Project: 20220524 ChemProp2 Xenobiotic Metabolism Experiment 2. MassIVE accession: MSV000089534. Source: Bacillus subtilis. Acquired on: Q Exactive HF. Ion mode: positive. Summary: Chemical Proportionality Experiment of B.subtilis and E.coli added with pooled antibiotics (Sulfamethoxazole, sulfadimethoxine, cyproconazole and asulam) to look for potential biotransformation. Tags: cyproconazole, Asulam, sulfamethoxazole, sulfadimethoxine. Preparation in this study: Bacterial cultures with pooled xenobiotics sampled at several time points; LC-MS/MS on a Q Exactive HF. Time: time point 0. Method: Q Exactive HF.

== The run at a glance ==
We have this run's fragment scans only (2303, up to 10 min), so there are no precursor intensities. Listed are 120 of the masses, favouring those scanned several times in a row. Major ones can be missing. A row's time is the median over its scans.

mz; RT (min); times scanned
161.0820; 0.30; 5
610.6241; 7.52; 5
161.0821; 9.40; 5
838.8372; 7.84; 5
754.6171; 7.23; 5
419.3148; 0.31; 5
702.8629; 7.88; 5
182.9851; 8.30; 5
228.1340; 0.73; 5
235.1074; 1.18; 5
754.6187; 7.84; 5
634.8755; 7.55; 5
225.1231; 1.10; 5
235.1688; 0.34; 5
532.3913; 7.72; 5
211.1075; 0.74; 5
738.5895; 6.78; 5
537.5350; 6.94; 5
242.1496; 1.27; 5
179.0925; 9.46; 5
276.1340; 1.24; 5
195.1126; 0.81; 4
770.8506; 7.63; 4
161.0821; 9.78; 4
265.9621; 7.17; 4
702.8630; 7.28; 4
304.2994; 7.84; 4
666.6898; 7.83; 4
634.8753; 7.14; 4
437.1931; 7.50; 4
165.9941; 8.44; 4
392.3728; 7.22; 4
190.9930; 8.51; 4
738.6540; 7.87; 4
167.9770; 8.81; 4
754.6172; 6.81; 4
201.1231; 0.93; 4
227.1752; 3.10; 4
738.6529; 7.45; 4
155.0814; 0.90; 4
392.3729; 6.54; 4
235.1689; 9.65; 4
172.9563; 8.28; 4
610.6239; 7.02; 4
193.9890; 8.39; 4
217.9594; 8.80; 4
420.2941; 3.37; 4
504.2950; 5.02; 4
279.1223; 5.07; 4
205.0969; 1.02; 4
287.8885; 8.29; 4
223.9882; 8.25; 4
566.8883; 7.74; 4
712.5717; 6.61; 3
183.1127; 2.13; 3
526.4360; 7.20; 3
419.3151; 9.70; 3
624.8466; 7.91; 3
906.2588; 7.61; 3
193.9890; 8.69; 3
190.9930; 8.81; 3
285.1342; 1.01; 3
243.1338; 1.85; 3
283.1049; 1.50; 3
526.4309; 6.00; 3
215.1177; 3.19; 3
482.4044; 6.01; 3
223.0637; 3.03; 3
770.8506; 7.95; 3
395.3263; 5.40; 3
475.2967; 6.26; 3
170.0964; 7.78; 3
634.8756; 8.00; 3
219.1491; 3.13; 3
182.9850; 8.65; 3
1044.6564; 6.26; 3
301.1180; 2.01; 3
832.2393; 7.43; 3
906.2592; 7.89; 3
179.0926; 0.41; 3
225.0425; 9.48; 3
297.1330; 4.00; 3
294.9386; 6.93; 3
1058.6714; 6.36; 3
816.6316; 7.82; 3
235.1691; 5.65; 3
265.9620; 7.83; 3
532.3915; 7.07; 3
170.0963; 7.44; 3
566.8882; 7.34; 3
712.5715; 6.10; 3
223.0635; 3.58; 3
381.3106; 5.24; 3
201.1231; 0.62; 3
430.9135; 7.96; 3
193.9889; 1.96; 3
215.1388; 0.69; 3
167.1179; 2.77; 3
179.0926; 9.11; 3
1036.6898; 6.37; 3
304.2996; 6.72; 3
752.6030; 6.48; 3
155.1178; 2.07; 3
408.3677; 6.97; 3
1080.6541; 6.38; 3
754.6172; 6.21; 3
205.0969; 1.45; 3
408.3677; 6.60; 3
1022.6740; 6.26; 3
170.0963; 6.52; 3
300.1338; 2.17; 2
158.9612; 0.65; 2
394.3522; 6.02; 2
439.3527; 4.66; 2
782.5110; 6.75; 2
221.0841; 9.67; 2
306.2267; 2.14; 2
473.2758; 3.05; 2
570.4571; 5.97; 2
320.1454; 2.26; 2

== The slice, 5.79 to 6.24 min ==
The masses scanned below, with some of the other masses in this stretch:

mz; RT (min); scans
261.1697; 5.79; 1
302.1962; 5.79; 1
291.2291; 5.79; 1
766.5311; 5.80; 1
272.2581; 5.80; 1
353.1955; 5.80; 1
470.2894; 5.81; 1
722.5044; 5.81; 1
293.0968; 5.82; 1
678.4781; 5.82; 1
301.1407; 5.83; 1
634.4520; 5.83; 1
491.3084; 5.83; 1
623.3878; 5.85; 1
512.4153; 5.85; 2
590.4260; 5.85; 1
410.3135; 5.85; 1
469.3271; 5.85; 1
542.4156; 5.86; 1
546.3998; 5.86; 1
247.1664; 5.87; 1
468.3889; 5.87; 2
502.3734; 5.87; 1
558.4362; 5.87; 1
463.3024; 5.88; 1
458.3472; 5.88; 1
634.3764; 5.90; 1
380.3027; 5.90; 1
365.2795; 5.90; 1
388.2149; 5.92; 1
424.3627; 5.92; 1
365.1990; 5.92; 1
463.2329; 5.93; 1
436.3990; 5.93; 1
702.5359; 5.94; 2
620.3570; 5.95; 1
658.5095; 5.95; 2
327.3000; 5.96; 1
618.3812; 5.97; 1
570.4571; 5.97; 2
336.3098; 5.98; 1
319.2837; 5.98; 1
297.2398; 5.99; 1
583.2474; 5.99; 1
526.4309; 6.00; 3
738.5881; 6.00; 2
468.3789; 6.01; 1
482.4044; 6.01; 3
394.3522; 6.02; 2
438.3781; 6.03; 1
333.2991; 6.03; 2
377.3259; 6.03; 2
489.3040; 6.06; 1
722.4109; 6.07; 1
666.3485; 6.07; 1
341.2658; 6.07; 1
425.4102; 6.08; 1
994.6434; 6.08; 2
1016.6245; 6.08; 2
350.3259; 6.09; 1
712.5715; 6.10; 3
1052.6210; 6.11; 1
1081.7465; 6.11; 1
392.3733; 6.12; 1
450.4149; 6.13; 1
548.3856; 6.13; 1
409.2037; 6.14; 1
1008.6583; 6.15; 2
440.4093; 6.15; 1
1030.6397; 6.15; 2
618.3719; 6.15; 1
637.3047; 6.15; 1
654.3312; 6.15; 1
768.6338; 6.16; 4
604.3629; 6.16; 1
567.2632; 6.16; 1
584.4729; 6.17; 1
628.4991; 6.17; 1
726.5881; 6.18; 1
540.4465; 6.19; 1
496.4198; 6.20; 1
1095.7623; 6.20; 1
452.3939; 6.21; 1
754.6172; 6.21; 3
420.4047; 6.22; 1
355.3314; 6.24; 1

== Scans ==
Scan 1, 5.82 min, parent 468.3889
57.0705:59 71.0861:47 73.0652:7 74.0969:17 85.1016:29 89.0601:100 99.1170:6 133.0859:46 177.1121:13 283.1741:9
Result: [M+NH4]+ of C24H50O7; a weak lead is Hexaethylene glycol monododecyl ether, CCCCCCCCCCCCOCCOCCOCCOCCOCCOCCO or something close to it.
Peaks:
  57.0705: C4H9+
  71.0861: C5H11+
  73.0652: C4H9O+
  85.1016: C6H13+
  99.1170: C7H15+

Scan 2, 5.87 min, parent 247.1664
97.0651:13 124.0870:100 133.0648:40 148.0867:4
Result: Tentative composition C12H19N6+. The call may need more than this one scan.
Peaks:
  124.0870: C6H10N3+
  148.0867: C8H10N3+ (loss of C4H9N3)

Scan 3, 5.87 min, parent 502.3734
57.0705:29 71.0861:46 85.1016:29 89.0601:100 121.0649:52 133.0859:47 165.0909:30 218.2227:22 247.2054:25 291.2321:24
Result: Ion C27H52NO7+, likely [M+NH4]+ of C27H48O7; structure open.
Candidates for C27H48O7 [M+NH4]+, with the chance of each:
  0.21 CCCCCCC(C)(C)c1ccc(OCCOCCOCCOCCOCCOCCO)cc1
  0.14 CCCCCCCCCc1ccc(OCCOCCOCCOCCOCCOCCO)cc1
  0.65 other
Peaks:
  57.0705: C4H9+
  71.0861: C5H11+
  85.1016: C6H13+
  121.0649: C8H9O+
  165.0909: C10H13O2+
  247.2054: C17H27O+

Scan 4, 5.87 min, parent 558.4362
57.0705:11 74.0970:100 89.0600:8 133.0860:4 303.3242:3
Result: Tentative composition C28H62NO9+. What was isolated is the M+2 isotope of that ion.

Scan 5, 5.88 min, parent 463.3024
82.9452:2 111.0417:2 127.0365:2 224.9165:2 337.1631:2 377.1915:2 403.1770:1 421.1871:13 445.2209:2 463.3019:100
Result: The ion is C25H44NaO6+. Another ion of the same compound would help confirm this.

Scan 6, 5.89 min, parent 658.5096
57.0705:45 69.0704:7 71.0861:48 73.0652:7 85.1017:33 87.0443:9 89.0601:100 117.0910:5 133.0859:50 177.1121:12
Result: [M+NH4]+ of C33H68O11; a weak lead is C13-Alcohol-10-ethoxylate, CCCCCCCCCCCCCOCCOCCOCCOCCOCCOCCOCCOCCOCCOCCO or something close to it. Likely class: Organooxygen compounds.
Candidates for C33H68O11 [M+NH4]+, with the chance of each:
  0.38 C13-Alcohol-10-ethoxylate, CCCCCCCCCCCCCOCCOCCOCCOCCOCCOCCOCCOCCOCCOCCO
  0.04 CC(C)CCCCCCCCCCOCCOCCOCCOCCOCCOCCOCCOCCOCCOCCO
  0.58 other
Peaks:
  57.0705: C4H9+
  69.0704: C5H9+
  71.0861: C5H11+
  73.0652: C4H9O+
  85.1017: C6H13+
  87.0443: C4H7O2+
  89.0601: C4H9O2+
  117.0910: C6H13O2+
  133.0859: C6H13O3+
  177.1121: C8H17O4+

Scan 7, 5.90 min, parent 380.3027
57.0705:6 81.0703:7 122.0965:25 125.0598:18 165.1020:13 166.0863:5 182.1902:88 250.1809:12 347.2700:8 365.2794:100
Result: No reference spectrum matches. No formula scored well. By mass alone: 166.0863 C9H12NO2+, 165.1020 C9H13N2O+, 125.0598 C7H9O2+, 122.0965 C8H12N+, 81.0703 C6H9+.

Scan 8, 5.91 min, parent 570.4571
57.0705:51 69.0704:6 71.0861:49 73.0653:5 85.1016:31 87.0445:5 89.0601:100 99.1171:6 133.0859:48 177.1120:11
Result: [M+NH4]+ of C29H60O9; a weak lead is CCCCCCCCCCCCCOCCOCCOCCOCCOCCOCCOCCOCCO or something close to it.
Candidates for C29H60O9 [M+NH4]+, with the chance of each:
  0.41 CCCCCCCCCCCCCOCCOCCOCCOCCOCCOCCOCCOCCO
  0.10 CC(C)CCCCCCCCCCOCCOCCOCCOCCOCCOCCOCCOCCO
  0.49 other
Peaks:
  57.0705: C4H9+
  69.0704: C5H9+
  71.0861: C5H11+
  73.0653: C4H9O+
  85.1016: C6H13+
  87.0445: C4H7O2+
  89.0601: C4H9O2+
  99.1171: C7H15+
  133.0859: C6H13O3+
  177.1120: C8H17O4+

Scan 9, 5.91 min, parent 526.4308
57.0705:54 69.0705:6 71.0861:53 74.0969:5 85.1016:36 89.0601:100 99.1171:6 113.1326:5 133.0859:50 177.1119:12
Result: [M+NH4]+ of C27H56O8; a weak lead is CCCCCCCCCCCCCOCCOCCOCCOCCOCCOCCOCCO or something close to it. Likely class: Organooxygen compounds.
Peaks:
  57.0705: C4H9+
  69.0705: C5H9+
  71.0861: C5H11+
  85.1016: C6H13+
  99.1171: C7H15+
  113.1326: C8H17+

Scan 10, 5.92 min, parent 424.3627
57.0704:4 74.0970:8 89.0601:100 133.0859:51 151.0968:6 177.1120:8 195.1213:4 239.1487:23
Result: Likely Laureth-5, CCCCCCCCCCCCOCCOCCOCCOCCOCCO or a close isomer (C22H46O6, [M+NH4]+).
Candidates for C22H46O6 [M+NH4]+, with the chance of each:
  0.48 Laureth-5, CCCCCCCCCCCCOCCOCCOCCOCCOCCO
  0.17 CCCCCCCCCCC(C)OCCOCCOCCOCCOCCO
  0.09 CCCCCCCCCC(CC)OCCOCCOCCOCCOCCO
  0.04 CCCCCCCC(CCCC)OCCOCCOCCOCCOCCO
  0.22 other
Peaks:
  151.0968: C6H15O4+
  239.1487: C10H23O6+

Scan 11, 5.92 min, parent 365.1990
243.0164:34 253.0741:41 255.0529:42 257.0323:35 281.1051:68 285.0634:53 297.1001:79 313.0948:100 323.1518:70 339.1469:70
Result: Likely iron adduct ion: FeC16H37O5+.

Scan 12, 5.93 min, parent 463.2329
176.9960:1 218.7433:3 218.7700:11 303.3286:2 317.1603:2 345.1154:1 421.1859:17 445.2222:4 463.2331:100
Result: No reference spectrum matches. No formula scored well. Mass differences fit H2O to 445.2222, C3H6 to 421.1859.

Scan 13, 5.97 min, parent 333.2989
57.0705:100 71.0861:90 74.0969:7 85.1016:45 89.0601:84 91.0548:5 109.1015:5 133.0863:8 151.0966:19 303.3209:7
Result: [M+H]+ of C19H40O4; a weak lead is 2-[2-(2-tridecoxyethoxy)ethoxy]ethanol, CCCCCCCCCCCCCOCCOCCOCCO or something close to it.
Peaks:
  57.0705: C4H9+
  71.0861: C5H11+
  85.1016: C6H13+
  91.0548: C7H7+
  109.1015: C8H13+
  151.0966: C6H15O4+

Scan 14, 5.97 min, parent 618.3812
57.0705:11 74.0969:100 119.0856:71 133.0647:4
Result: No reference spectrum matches. No formula scored well. By mass alone: 119.0856 C9H11+, 74.0969 C4H12N+.

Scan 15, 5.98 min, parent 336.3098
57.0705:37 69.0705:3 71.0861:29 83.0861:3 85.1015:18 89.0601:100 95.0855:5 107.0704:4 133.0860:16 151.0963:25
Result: Likely Triethylene Glycol Monododecyl Ether, CCCCCCCCCCCCOCCOCCOCCO or a close isomer (C18H38O4, [M+NH4]+).
Peaks:
  57.0705: C4H9+
  71.0861: C5H11+
  85.1015: C6H13+
  95.0855: C7H11+
  107.0704: C4H11O3+
  151.0963: C6H15O4+

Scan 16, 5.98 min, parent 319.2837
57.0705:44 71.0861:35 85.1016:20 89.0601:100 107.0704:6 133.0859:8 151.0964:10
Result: Comes out with scan 15, and together they fit one molecule, C18H38O4, as [M+NH4]+ there and [M+H]+ here. Neutral formula C18H38O4 ([M+H]+); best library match Triethylene Glycol Monododecyl Ether, SMILES CCCCCCCCCCCCOCCOCCOCCO. The spectrum does not place double bonds or branches.
Peaks:
  57.0705: C4H9+
  71.0861: C5H11+
  85.1016: C6H13+
  107.0704: C4H11O3+
  151.0964: C6H15O4+

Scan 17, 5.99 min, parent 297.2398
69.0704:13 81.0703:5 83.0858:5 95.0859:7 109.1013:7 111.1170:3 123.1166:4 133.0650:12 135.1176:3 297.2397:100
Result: Likely 2-(2-dodecoxyethoxy)ethanol, CCCCCCCCCCCCOCCOCCO or a close isomer (C16H34O3, [M+Na]+). Another ion of the same compound would help confirm this.
Peaks:
  69.0704: C5H9+
  81.0703: C6H9+
  83.0858: C6H11+
  95.0859: C7H11+
  109.1013: C8H13+
  111.1170: C8H15+
  123.1166: C9H15+
  135.1176: C10H15+
  297.2397: C16H34NaO3+ precursor

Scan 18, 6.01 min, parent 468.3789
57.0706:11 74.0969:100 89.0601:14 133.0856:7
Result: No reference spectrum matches. Formula candidates: C26H50N3O4+ 0.72. If right, neutral C26H49N3O4, [M+H]+. If C26H50N3O4+: assigned product ions: 74.0969 C4H12N+, 57.0706 C4H9+.

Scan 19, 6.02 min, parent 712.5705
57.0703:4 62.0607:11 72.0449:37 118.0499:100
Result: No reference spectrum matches. Formula candidates: C41H78NO8+ 0.61. If right, neutral C41H77NO8, [M+H]+. If C41H78NO8+: assigned product ions: 118.0499 C4H8NO3+, 72.0449 C3H6NO+, 62.0607 C2H8NO+, 57.0703 C4H9+.

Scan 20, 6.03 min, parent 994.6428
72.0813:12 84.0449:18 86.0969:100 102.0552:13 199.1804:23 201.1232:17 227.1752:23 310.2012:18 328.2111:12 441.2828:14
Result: Ion C50H88N7O13+, likely [M+H]+ of C50H87N7O13; structure open. Likely class: Peptidomimetics.
Candidates for C50H87N7O13 [M+H]+, with the chance of each:
  0.23 CCCCCCCCCC1CC(=O)NC(CCC(=O)O)C(=O)NC(CC(C)C)C(=O)NC(CC(C)C)C(=O)NC(C(C)C)C(=O)NC(CC(=O)O)C(=O)NC(CC(C)C)C(=O)NC(CC(C)C)C(=O)O1
  0.20 Lipopeptide NO, CC(C)CCCCCCC1CC(=O)NC(CCC(=O)O)C(=O)NC(CC(C)C)C(=O)NC(CC(C)C)C(=O)NC(C(C)C)C(=O)NC(CC(=O)O)C(=O)NC(CC(C)C)C(=O)NC(CC(C)C)C(=O)O1
  0.57 other
Peaks:
  72.0813: C4H10N+
  84.0449: C4H6NO+
  86.0969: C5H12N+
  102.0552: C4H8NO2+
  199.1804: C11H23N2O+
  201.1232: C9H17N2O3+
  227.1752: C12H23N2O2+
  310.2012: C17H28NO4+
  441.2828: C20H37N6O5+

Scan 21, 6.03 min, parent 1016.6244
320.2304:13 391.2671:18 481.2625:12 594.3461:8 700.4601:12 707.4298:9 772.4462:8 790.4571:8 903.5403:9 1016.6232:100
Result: Comes out with scan 20, and together they fit one molecule, C50H87N7O13, as [M+H]+ there and [M+Na]+ here. [M+Na]+ of C50H87N7O13; a weak lead is Lipopeptide NO, CC(C)CCCCCCC1CC(=O)NC(CCC(=O)O)C(=O)NC(CC(C)C)C(=O)NC(CC(C)C)C(=O)NC(C(C)C)C(=O)NC(CC(=O)O)C(=O)NC(CC(C)C)C(=O)NC(CC(C)C)C(=O)O1 or something close to it.
Candidates for C50H87N7O13 [M+Na]+, with the chance of each:
  0.16 Lipopeptide NO, CC(C)CCCCCCC1CC(=O)NC(CCC(=O)O)C(=O)NC(CC(C)C)C(=O)NC(CC(C)C)C(=O)NC(C(C)C)C(=O)NC(CC(=O)O)C(=O)NC(CC(C)C)C(=O)NC(CC(C)C)C(=O)O1
  0.09 CCCCCCCCCC1CC(=O)NC(CCC(=O)O)C(=O)NC(CC(C)C)C(=O)NC(CC(C)C)C(=O)NC(C(C)C)C(=O)NC(CC(=O)O)C(=O)NC(CC(C)C)C(=O)NC(CC(C)C)C(=O)O1
  0.03 CCC(C)C1NC(=O)C(CC(C)C)NC(=O)C(CC(=O)O)NC(=O)C(C(C)C)NC(=O)C(CC(C)C)NC(=O)C(CC(C)C)NC(=O)C(CCC(=O)O)NC(=O)CC(CCCCCCC(C)C)OC1=O (in silico)
  0.72 other
Peaks:
  903.5403: C44H76N6NaO12+
  1016.6232: C50H87N7NaO13+ precursor

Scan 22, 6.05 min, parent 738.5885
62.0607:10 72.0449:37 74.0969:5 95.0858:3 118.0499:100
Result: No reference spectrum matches. Formula candidates: C43H80NO8+ 0.18. By mass alone: 118.0499 C4H8NO3+.

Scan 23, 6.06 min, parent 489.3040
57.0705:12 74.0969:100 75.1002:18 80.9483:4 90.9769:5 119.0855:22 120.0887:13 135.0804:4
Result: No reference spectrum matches. No formula scored well. By mass alone: 119.0855 C9H11+, 74.0969 C4H12N+.

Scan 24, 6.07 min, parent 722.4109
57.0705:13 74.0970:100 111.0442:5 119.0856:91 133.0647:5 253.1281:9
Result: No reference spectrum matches. No formula scored well. By mass alone: 119.0856 C9H11+, 111.0442 C6H7O2+.

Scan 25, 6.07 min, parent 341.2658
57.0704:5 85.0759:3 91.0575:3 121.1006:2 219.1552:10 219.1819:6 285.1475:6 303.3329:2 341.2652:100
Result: The ion is C18H38NaO4+. Another ion of the same compound would help confirm this.

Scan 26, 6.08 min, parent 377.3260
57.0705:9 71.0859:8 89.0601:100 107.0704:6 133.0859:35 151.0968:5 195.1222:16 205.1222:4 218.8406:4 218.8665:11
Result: [M+H]+ of C21H44O5; a weak lead is 2-[2-[2-(2-tridecoxyethoxy)ethoxy]ethoxy]ethanol, CCCCCCCCCCCCCOCCOCCOCCOCCO or something close to it.
Peaks:
  57.0705: C4H9+
  71.0859: C5H11+
  107.0704: C4H11O3+
  151.0968: C6H15O4+
  195.1222: C8H19O5+

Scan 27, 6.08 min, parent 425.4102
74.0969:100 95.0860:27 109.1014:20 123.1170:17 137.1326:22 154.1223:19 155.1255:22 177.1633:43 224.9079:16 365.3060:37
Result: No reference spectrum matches. No formula scored well. By mass alone: 154.1223 C9H16NO+, 137.1326 C10H17+, 123.1170 C9H15+, 109.1014 C8H13+, 95.0860 C7H11+, 74.0969 C4H12N+.

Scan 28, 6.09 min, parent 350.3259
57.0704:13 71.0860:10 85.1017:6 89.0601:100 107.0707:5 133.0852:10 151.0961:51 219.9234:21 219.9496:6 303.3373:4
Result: Elutes with scan 13, and the two masses fit one molecule, C19H40O4, as [M+H]+ there and [M+NH4]+ here. [M+NH4]+ of C19H40O4; a weak lead is 2-[2-(2-tridecoxyethoxy)ethoxy]ethanol, CCCCCCCCCCCCCOCCOCCOCCO or something close to it.
Peaks:
  57.0704: C4H9+
  71.0860: C5H11+
  85.1017: C6H13+
  107.0707: C4H11O3+
  151.0961: C6H15O4+

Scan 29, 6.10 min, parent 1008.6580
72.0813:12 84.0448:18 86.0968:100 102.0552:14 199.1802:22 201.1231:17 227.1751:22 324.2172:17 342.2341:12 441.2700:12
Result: Ion C51H90N7O13+, likely [M+H]+ of C51H89N7O13; structure open.
Peaks:
  72.0813: C4H10N+
  84.0448: C4H6NO+
  86.0968: C5H12N+
  102.0552: C4H8NO2+
  199.1802: C11H23N2O+
  201.1231: C9H17N2O3+
  227.1751: C12H23N2O2+
  324.2172: C18H30NO4+
  342.2341: C12H32N5O6+

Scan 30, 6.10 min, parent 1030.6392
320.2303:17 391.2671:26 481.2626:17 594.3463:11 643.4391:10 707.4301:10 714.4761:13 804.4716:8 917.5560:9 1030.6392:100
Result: Elutes with scan 29, and the two masses fit one molecule, C51H89N7O13, as [M+H]+ there and [M+Na]+ here. The ion is then C51H89N7NaO13+.
Candidates for C51H89N7O13 [M+Na]+, with the chance of each:
  0.17 Surfactin A, CC(C)CCCCCCCC1CC(=O)NC(CCC(=O)O)C(=O)NC(CC(C)C)C(=O)NC(CC(C)C)C(=O)NC(C(C)C)C(=O)NC(CC(=O)O)C(=O)NC(CC(C)C)C(=O)NC(CC(C)C)C(=O)O1
  0.08 CCC(C)C1NC(=O)C(CC(C)C)NC(=O)C(CC(=O)O)NC(=O)C(C(C)C)NC(=O)C(CC(C)C)NC(=O)C(CC(C)C)NC(=O)C(CCC(=O)O)NC(=O)CC(CCCCCCCC(C)C)OC1=O
  0.08 CCC(C)CCCCCCC1CC(=O)NC(CCC(=O)O)C(=O)NC(CC(C)C)C(=O)NC(CC(C)C)C(=O)NC(C(C)C)C(=O)NC(CC(=O)O)C(=O)NC(CC(C)C)C(=O)NC(CC(C)C)C(=O)O1
  0.06 CCC(C)CCCCCCC1CC(=O)NC(CCC(=O)O)C(=O)NC(CC(C)C)C(=O)NC(CC(C)C)C(=O)NC(C(C)C)C(=O)NC(CC(=O)O)C(=O)NC(CC(C)C)C(=O)NC(C(C)CC)C(=O)O1
  0.03 Gageostatin C, CCC(C)CC(C)CCCC=CC(=O)NC(CCC(=O)O)C(=O)NC(CC(C)C)C(=O)NC(CC(C)C)C(=O)NC(C(=O)NC(CC(=O)O)C(=O)NC(CC(C)C)C(=O)NC(CC(C)C)C(=O)O)C(C)C
  0.58 other
Peaks:
  917.5560: C45H78N6NaO12+
  1030.6392: C51H89N7NaO13+ precursor

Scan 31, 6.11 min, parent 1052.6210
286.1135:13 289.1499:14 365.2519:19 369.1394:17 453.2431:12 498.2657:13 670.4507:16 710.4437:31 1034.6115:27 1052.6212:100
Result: Elutes with scan 29, and the two masses fit one molecule, C51H89N7O13, as [M+H]+ there and [M+2Na-H]+ here. Without that clue: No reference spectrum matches. No formula scored well. Mass differences fit H2O to 1034.6115.

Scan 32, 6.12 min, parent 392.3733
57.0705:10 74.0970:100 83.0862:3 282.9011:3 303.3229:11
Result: Tentative composition C22H50NO4+. A better scan would help confirm this.
Peaks:
  57.0705: C4H9+

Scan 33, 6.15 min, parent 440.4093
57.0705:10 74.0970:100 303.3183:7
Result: Tentative composition C27H54NO3+.
Peaks:
  57.0705: C4H9+
  74.0970: C4H12N+

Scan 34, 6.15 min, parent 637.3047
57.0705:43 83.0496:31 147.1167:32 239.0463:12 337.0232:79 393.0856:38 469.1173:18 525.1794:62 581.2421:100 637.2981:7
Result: Tentative composition C33H51O8P2+.
Candidates for C33H50O8P2 [M+H]+, with the chance of each:
  0.49 CC(C)(C)c1ccc(OP2(=O)OCC3(CO2)COP(=O)(Oc2ccc(C(C)(C)C)cc2C(C)(C)C)OC3)c(C(C)(C)C)c1
  0.51 other
Peaks:
  57.0705: C4H9+
  83.0496: C5H7O+
  147.1167: C11H15+
  239.0463: C11H12O4P+
  337.0232: C11H15O8P2+
  393.0856: C15H23O8P2+
  469.1173: C21H27O8P2+
  525.1794: C25H35O8P2+
  581.2421: C29H43O8P2+ (loss of C4H8)
  637.2981: C33H51O8P2+ precursor

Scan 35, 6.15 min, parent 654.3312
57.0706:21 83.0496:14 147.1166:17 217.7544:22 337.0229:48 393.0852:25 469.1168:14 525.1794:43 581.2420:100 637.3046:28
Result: Tentatively CC(C)(C)c1ccc(OP2(=O)OCC3(CO2)COP(=O)(Oc2ccc(C(C)(C)C)cc2C(C)(C)C)OC3)c(C(C)(C)C)c1 (C33H50O8P2, [M+NH4]+).
Candidates for C33H50O8P2 [M+NH4]+, with the chance of each:
  0.64 CC(C)(C)c1ccc(OP2(=O)OCC3(CO2)COP(=O)(Oc2ccc(C(C)(C)C)cc2C(C)(C)C)OC3)c(C(C)(C)C)c1
  0.36 other
Peaks:
  57.0706: C4H9+
  83.0496: C5H7O+
  147.1166: C11H15+
  337.0229: C11H15O8P2+
  469.1168: C21H27O8P2+
  525.1794: C25H35O8P2+
  581.2420: C29H43O8P2+ (loss of C4H11N)
  637.3046: C33H51O8P2+ (loss of NH3)

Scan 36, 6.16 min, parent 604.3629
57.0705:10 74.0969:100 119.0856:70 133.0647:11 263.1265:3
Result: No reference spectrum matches. No formula scored well. By mass alone: 119.0856 C9H11+, 74.0969 C4H12N+.

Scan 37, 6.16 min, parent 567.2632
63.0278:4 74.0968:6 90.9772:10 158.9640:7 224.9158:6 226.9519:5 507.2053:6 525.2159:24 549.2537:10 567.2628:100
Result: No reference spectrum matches. No formula scored well. Mass differences fit H2O to 549.2537. By mass alone: 74.0968 C4H12N+.

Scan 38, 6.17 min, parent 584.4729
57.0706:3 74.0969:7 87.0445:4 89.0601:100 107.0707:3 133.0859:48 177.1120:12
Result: [M+NH4]+ of C30H62O9; a weak lead is CCCCCCCCCCCCCCOCCOCCOCCOCCOCCOCCOCCOCCO or something close to it.
Peaks:
  89.0601: C4H9O2+
  133.0859: C6H13O3+
  177.1120: C8H17O4+

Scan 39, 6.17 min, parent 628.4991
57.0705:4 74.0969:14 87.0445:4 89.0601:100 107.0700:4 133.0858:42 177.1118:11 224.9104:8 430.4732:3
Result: [M+NH4]+ of C32H66O10; a weak lead is CCCCCCCCCCCCCCOCCOCCOCCOCCOCCOCCOCCOCCOCCO or something close to it.
Peaks:
  57.0705: C4H9+
  87.0445: C4H7O2+
  89.0601: C4H9O2+
  133.0858: C6H13O3+
  177.1118: C8H17O4+

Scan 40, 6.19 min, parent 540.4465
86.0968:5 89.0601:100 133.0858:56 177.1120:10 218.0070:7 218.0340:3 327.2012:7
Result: [M+NH4]+ of C28H58O8; a weak lead is CCCCCCCCCCCCCCOCCOCCOCCOCCOCCOCCOCCO or something close to it. Likely class: Organooxygen compounds.
Peaks:
  327.2012: C14H31O8+

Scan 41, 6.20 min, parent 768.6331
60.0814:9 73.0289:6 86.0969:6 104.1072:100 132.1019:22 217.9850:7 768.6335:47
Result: Tentative composition C45H86NO8+.
Peaks:
  60.0814: C3H10N+
  73.0289: C3H5O2+
  86.0969: C5H12N+
  104.1072: C5H14NO+
  132.1019: C6H14NO2+
  768.6335: C45H86NO8+ precursor

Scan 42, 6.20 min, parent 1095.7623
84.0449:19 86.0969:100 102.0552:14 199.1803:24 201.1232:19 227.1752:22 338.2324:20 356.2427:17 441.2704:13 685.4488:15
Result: Tentative composition C56H103N8O13+.
Peaks:
  84.0449: C4H6NO+
  86.0969: C5H12N+
  102.0552: C4H8NO2+
  199.1803: C11H23N2O+
  201.1232: C9H17N2O3+
  227.1752: C12H23N2O2+
  338.2324: C19H32NO4+
  356.2427: C19H34NO5+

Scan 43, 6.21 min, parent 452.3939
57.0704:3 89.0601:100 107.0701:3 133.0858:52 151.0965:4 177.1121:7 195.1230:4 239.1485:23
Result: Likely CCCCCCCCCCCCCCOCCOCCOCCOCCOCCO or a close isomer (C24H50O6, [M+NH4]+). Likely class: Organooxygen compounds.
Peaks:
  239.1485: C10H23O6+

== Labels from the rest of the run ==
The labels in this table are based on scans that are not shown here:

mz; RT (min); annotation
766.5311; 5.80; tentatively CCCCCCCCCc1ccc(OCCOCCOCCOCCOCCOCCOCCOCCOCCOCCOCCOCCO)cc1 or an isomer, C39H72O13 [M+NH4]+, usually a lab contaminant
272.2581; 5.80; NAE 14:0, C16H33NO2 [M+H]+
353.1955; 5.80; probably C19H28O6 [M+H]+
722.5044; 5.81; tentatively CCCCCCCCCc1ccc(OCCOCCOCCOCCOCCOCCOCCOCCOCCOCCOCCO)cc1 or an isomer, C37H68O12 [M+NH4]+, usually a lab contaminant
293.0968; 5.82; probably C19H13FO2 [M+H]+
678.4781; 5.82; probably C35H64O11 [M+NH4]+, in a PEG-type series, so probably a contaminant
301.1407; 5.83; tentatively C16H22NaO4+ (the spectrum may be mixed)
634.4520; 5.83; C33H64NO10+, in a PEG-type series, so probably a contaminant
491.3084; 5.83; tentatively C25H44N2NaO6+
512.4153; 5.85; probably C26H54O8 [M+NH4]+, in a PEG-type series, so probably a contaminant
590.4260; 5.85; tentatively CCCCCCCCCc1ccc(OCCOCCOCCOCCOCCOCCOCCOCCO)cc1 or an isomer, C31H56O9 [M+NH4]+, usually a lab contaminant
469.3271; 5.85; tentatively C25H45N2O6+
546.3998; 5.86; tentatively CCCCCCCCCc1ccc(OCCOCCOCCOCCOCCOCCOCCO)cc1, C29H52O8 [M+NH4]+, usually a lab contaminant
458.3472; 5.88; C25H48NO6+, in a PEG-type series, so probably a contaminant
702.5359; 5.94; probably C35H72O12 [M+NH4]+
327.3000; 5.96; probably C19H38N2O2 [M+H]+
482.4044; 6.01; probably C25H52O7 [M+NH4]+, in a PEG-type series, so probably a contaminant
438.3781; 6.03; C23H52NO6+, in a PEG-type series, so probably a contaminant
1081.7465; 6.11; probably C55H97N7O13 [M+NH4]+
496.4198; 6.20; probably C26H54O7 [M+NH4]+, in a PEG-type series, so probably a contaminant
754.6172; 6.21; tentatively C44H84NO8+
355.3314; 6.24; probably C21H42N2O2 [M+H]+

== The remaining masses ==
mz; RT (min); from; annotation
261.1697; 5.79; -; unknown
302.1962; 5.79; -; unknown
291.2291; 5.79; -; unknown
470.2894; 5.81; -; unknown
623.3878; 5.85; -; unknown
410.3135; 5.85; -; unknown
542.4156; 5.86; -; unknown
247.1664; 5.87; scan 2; tentatively C12H19N6+
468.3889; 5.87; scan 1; tentatively Hexaethylene glycol monododecyl ether or an isomer, C24H50O7 [M+NH4]+, usually a lab contaminant
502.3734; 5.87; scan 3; probably C27H48O7 [M+NH4]+, in a PEG-type series, so probably a contaminant
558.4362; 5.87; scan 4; perhaps an isotope peak of C28H62NO9+
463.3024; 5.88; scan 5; probably C25H44NaO6+
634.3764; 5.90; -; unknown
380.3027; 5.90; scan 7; unknown
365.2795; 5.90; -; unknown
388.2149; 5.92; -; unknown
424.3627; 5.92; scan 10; likely Laureth-5 or an isomer, C22H46O6 [M+NH4]+, usually a lab contaminant
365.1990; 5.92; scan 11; probably an iron adduct ion
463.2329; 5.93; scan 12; unknown
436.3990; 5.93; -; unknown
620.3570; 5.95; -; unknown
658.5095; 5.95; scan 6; tentatively C13-Alcohol-10-ethoxylate or an isomer, C33H68O11 [M+NH4]+, usually a lab contaminant
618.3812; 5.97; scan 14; unknown
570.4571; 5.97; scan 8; tentatively CCCCCCCCCCCCCOCCOCCOCCOCCOCCOCCOCCOCCO or an isomer, C29H60O9 [M+NH4]+, usually a lab contaminant
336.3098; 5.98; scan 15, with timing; probably [M+NH4]+ of the molecule that gives 319.2837 (putatively Triethylene Glycol Monododecyl Ether or an isomer), usually a lab contaminant
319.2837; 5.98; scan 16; putatively Triethylene Glycol Monododecyl Ether or an isomer, C18H38O4 [M+H]+, usually a lab contaminant
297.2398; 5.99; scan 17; likely 2-(2-dodecoxyethoxy)ethanol or an isomer, C16H34O3 [M+Na]+, usually a lab contaminant
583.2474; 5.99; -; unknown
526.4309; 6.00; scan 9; tentatively CCCCCCCCCCCCCOCCOCCOCCOCCOCCOCCOCCO or an isomer, C27H56O8 [M+NH4]+, usually a lab contaminant
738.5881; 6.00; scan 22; unknown
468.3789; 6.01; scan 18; unknown
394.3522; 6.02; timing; probably [M+NH4]+ of the molecule that gives 377.3259 (C21H44O5), usually a lab contaminant
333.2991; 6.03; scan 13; tentatively 2-[2-(2-tridecoxyethoxy)ethoxy]ethanol or an isomer, C19H40O4 [M+H]+, usually a lab contaminant
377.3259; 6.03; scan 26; tentatively 2-[2-[2-(2-tridecoxyethoxy)ethoxy]ethoxy]ethanol or an isomer, C21H44O5 [M+H]+, usually a lab contaminant
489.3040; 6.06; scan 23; unknown
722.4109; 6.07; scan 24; unknown
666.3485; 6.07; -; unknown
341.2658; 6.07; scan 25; probably C18H38NaO4+
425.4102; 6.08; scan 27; unknown
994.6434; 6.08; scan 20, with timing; probably [M+H]+ of the molecule that gives 1016.6245 (tentatively Lipopeptide NO or an isomer)
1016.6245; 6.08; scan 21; tentatively Lipopeptide NO or an isomer, C50H87N7O13 [M+Na]+
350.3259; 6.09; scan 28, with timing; probably [M+NH4]+ of the molecule that gives 333.2991 (tentatively 2-[2-(2-tridecoxyethoxy)ethoxy]ethanol or an isomer), usually a lab contaminant
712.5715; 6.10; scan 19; unknown
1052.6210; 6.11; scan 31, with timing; probably [M+2Na-H]+ of the molecule that gives 1008.6583 (C51H89N7O13)
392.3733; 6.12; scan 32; tentatively C22H50NO4+
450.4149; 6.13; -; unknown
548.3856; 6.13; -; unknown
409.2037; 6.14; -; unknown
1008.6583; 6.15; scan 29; probably C51H89N7O13 [M+H]+
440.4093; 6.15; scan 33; tentatively C27H54NO3+
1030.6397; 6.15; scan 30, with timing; probably [M+Na]+ of the molecule that gives 1008.6583 (C51H89N7O13)
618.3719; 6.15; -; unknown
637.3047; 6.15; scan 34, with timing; probably [M+H]+ of the molecule that gives 654.3312 (C33H50O8P2), usually a lab contaminant
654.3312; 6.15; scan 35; tentatively CC(C)(C)c1ccc(OP2(=O)OCC3(CO2)COP(=O)(Oc2ccc(C(C)(C)C)cc2C(C)(C)C)OC3)c(C(C)(C)C)c1, C33H50O8P2 [M+NH4]+, usually a lab contaminant
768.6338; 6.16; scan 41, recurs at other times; tentatively C45H86NO8+ (perhaps background, or a peak's tail)
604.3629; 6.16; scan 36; unknown
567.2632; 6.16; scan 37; unknown
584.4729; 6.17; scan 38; tentatively CCCCCCCCCCCCCCOCCOCCOCCOCCOCCOCCOCCOCCO or an isomer, C30H62O9 [M+NH4]+, usually a lab contaminant
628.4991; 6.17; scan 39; tentatively CCCCCCCCCCCCCCOCCOCCOCCOCCOCCOCCOCCOCCOCCO or an isomer, C32H66O10 [M+NH4]+, usually a lab contaminant
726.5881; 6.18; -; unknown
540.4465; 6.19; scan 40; tentatively CCCCCCCCCCCCCCOCCOCCOCCOCCOCCOCCOCCO or an isomer, C28H58O8 [M+NH4]+, usually a lab contaminant
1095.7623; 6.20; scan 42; tentatively C56H103N8O13+
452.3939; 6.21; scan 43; likely CCCCCCCCCCCCCCOCCOCCOCCOCCOCCO or an isomer, C24H50O6 [M+NH4]+, usually a lab contaminant
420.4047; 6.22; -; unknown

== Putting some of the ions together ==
- At 5.98 min, 2 masses probably come from one molecule, putatively Triethylene Glycol Monododecyl Ether or an isomer (C18H38O4), usually a lab contaminant: 319.2837 [M+H]+ and 336.3098 [M+NH4]+.
- At 6.03 min, 2 masses probably come from one molecule, tentatively 2-[2-(2-tridecoxyethoxy)ethoxy]ethanol or an isomer (C19H40O4), usually a lab contaminant: 333.2991 [M+H]+ and 350.3259 [M+NH4]+.
- At 6.03 min, 2 masses probably come from one molecule, tentatively 2-[2-[2-(2-tridecoxyethoxy)ethoxy]ethoxy]ethanol or an isomer (C21H44O5), usually a lab contaminant: 377.3259 [M+H]+ and 394.3522 [M+NH4]+.
- At 6.08 min, 2 masses probably come from one molecule, tentatively Lipopeptide NO or an isomer (C50H87N7O13): 1016.6245 [M+Na]+ and 994.6434 [M+H]+.
- At 6.15 min, 3 masses probably come from one molecule, C51H89N7O13: 1008.6583 [M+H]+, 1030.6397 [M+Na]+ and 1052.6210 [M+2Na-H]+.
- At 6.15 min, 2 masses probably come from one molecule, tentatively CC(C)(C)c1ccc(OP2(=O)OCC3(CO2)COP(=O)(Oc2ccc(C(C)(C)C)cc2C(C)(C)C)OC3)c(C(C)(C)C)c1 (C33H50O8P2), usually a lab contaminant: 654.3312 [M+NH4]+ and 637.3047 [M+H]+.